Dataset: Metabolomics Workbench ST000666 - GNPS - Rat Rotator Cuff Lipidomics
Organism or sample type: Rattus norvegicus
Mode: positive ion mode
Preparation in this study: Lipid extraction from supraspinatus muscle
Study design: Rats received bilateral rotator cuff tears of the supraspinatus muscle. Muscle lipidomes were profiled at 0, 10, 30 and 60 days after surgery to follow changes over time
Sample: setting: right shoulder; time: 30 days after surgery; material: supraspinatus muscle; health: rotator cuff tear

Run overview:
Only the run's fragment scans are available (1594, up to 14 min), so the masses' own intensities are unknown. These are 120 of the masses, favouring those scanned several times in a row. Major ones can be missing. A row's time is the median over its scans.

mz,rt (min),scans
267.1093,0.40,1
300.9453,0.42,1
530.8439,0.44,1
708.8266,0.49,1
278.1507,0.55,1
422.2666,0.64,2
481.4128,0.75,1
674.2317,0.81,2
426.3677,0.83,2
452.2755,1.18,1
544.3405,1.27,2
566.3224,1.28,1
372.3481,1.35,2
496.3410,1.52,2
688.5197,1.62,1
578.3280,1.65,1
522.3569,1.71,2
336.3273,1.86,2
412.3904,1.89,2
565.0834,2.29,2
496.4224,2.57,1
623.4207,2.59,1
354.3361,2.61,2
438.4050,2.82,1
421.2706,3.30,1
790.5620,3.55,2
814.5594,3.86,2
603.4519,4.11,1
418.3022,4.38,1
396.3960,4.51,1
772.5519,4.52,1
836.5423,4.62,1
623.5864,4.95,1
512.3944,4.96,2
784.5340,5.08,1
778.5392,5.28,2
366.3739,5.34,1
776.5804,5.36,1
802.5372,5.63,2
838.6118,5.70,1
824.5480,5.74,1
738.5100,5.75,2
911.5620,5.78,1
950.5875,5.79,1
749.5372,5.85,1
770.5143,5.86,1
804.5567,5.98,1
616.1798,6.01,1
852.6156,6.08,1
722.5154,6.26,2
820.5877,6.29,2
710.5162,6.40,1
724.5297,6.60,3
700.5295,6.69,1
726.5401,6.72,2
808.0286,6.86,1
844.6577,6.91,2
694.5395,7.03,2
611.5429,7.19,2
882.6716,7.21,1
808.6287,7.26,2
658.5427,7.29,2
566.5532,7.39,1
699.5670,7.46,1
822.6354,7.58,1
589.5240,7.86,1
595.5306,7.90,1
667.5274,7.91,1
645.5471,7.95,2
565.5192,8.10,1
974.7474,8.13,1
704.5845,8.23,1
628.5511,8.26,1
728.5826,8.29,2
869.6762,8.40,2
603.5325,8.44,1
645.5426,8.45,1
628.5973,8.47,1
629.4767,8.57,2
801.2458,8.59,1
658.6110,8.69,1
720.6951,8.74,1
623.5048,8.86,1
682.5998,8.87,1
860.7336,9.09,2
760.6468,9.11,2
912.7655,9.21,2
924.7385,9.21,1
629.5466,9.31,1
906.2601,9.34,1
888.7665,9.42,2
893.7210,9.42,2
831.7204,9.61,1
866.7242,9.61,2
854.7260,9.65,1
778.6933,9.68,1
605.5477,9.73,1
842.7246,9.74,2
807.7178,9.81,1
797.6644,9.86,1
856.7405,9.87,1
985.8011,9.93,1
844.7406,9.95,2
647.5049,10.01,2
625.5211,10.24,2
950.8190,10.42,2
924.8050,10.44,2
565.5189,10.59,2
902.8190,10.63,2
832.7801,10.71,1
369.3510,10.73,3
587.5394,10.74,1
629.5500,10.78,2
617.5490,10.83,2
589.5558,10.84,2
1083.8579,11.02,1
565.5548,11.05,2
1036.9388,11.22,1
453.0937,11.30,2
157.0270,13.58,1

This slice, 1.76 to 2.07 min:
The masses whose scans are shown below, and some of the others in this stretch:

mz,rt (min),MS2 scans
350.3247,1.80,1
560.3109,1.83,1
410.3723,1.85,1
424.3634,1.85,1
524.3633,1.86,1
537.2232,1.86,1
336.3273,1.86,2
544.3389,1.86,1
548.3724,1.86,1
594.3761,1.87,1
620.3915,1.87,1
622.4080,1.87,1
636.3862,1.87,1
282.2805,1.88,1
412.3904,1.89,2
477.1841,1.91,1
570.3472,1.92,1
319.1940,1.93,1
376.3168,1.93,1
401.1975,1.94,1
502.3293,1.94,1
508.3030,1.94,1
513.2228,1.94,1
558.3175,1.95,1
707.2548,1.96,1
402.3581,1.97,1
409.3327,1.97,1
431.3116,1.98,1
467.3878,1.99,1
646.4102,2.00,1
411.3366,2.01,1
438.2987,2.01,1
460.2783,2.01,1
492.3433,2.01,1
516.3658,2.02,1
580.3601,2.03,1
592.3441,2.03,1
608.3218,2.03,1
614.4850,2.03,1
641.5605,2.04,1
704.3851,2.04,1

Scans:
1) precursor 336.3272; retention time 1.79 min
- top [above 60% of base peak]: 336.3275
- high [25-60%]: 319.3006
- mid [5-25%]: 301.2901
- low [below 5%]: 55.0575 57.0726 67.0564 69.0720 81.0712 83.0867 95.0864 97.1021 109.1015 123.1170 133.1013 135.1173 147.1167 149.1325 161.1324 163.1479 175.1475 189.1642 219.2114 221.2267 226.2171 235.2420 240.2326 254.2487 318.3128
Composition C22H42NO+; not identified further.

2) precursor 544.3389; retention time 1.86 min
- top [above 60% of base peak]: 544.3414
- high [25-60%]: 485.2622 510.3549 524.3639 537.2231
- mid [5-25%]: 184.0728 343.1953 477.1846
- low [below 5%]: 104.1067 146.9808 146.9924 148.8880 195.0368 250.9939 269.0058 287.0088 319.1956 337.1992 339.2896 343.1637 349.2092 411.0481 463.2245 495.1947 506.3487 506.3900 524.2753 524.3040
Tentative composition C26H52NNaO7P+.

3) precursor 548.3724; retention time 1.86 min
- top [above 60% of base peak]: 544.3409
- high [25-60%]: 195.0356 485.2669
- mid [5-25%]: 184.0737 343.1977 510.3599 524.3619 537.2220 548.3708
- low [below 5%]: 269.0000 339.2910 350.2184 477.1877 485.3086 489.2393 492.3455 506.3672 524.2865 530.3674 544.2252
Tentative composition C28H55NO7P+. Much of the strong signal is not assigned to this ion.

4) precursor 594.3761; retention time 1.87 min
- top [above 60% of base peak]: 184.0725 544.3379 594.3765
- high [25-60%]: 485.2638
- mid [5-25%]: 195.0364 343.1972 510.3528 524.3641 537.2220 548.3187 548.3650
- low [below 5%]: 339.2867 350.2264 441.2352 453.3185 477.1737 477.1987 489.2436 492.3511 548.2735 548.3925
Tentative composition C29H57NO9P+.

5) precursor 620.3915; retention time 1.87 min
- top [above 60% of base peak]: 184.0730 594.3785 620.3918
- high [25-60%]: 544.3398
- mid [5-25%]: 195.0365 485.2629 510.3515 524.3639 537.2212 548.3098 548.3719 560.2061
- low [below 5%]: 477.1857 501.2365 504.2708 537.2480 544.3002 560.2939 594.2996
Tentative composition C31H59NO9P+.

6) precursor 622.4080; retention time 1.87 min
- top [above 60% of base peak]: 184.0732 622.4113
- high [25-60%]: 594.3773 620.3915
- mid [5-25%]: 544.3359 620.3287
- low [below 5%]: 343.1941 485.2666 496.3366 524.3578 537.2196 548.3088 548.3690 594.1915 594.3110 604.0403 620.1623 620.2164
Neutral losses: C2H4 to 594.3773. A weak lead: PC 23:1;O, C31H60NO9P, [M+H]+.

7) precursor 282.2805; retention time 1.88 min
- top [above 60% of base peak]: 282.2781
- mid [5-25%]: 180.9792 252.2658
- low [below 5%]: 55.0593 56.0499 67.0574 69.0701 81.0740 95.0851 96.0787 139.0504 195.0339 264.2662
Composition C18H36NO+; not identified further.

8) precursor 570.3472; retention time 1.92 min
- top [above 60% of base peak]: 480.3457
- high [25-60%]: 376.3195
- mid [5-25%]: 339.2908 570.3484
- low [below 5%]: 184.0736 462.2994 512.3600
Tentative formulas, best first: C30H52NO7S+, score 0.56. If right, neutral C30H51NO7S, [M+H]+. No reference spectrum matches.

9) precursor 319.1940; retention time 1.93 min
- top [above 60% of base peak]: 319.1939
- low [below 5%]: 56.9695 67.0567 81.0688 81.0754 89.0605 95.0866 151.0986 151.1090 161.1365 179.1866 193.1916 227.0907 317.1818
Small ions: 95.0866 C7H11+, 89.0605 C4H9O2+. No formula scored well. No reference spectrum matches.

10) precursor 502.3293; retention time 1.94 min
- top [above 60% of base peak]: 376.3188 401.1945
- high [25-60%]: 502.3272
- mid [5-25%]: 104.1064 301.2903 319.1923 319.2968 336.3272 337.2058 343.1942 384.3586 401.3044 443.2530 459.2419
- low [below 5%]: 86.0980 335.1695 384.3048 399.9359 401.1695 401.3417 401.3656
Small ions: 104.1064 C5H14NO+. Tentative formulas, best first: C28H44N3O5+, score 0.09. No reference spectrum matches.

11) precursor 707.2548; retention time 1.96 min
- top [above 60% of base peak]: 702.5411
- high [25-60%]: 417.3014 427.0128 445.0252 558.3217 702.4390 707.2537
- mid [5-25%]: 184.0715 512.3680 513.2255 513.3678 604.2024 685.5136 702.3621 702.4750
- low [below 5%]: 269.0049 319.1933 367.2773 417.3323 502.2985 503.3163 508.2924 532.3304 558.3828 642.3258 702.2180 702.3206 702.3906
Tentative composition C32H44NaO16+. Much of the strong signal is not assigned to this ion.

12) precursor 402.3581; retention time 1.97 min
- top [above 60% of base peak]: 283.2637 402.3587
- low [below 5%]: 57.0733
Tentative composition C23H48NO4+.

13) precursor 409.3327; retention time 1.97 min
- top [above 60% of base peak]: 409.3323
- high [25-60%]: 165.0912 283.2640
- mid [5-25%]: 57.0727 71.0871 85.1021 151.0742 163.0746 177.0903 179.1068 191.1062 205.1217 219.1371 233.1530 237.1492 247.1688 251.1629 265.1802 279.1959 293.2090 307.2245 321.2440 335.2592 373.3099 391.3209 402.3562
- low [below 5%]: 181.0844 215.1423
Neutral losses: H2O to 391.3209, 2 H2O to 373.3099. Small ions: 85.1021 C6H13+. No formula scored well. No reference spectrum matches.

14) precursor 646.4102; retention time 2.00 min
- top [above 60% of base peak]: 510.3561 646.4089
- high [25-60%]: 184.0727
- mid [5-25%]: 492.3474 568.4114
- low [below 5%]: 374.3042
A weak lead: PS O-27:3, C33H60NO9P, [M+H]+. This scan alone may not settle the call.

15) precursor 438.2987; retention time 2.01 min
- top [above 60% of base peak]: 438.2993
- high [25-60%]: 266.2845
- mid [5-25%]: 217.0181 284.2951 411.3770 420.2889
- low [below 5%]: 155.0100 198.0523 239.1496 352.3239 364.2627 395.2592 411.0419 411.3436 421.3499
Neutral losses: H2O to 420.2889. Probably LPE O-16:1, C21H44NO6P, as [M+H]+.

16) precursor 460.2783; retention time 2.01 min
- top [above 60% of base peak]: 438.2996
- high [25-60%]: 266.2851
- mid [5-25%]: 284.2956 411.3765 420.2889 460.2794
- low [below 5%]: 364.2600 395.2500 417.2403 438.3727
Appears at about the same time as scan 15, and together they fit one molecule, C21H44NO6P, as [M+H]+ there and [M+Na]+ here. That would make the ion C21H44NNaO6P+.

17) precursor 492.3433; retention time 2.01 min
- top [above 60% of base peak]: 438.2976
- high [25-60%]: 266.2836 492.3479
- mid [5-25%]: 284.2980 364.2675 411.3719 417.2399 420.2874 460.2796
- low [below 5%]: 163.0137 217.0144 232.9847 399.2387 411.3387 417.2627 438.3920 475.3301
Tentative formulas, best first: C25H51NO6P+, score 0.10. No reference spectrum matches.

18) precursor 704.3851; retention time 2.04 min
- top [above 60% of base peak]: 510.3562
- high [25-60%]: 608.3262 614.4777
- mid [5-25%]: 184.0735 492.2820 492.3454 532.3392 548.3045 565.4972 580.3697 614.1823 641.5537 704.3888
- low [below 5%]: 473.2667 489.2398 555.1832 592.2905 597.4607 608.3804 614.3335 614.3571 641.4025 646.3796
Tentative formulas, best first: C34H58NO14+, score 0.10. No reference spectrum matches.

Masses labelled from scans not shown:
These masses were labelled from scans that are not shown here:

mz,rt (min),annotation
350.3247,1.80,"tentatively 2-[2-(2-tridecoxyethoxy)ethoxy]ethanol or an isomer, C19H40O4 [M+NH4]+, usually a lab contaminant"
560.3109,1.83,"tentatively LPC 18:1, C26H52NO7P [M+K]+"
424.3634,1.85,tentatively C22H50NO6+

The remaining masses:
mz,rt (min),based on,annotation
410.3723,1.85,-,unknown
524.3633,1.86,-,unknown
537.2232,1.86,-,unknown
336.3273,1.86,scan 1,C22H42NO+
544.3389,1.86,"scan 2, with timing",probably [M+Na]+ of the molecule that gives 560.3109 (tentatively LPC 18:1)
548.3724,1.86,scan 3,tentatively C28H55NO7P+ (the spectrum may be mixed)
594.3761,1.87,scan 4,tentatively C29H57NO9P+
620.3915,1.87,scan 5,tentatively C31H59NO9P+
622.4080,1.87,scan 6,"tentatively PC 23:1;O, C31H60NO9P [M+H]+"
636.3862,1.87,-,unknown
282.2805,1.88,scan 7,probably C18H36NO+
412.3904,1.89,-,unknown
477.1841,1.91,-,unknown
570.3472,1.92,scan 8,unknown
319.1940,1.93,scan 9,unknown
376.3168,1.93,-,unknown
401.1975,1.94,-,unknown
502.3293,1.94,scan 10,unknown
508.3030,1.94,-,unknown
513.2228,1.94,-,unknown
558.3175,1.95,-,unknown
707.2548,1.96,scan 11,tentatively C32H44NaO16+ (the spectrum may be mixed)
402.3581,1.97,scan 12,tentatively C23H48NO4+
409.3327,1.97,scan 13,unknown
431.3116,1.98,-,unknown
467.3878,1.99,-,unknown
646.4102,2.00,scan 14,"tentatively PS O-27:3, C33H60NO9P [M+H]+"
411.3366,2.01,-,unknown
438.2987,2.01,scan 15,"likely LPE O-16:1, C21H44NO6P [M+H]+"
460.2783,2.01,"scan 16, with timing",probably [M+Na]+ of the molecule that gives 438.2987 (likely LPE O-16:1)
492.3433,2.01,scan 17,unknown
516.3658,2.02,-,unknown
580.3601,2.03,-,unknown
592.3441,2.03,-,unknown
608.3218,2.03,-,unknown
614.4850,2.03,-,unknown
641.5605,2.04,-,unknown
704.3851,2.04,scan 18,unknown

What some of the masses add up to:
- At 1.83 min, 2 masses probably come from one molecule, tentatively LPC 18:1 (C26H52NO7P): 560.3109 [M+K]+ and 544.3389 [M+Na]+.
- At 2.01 min, 2 masses probably come from one molecule, likely LPE O-16:1 (C21H44NO6P): 438.2987 [M+H]+ and 460.2783 [M+Na]+.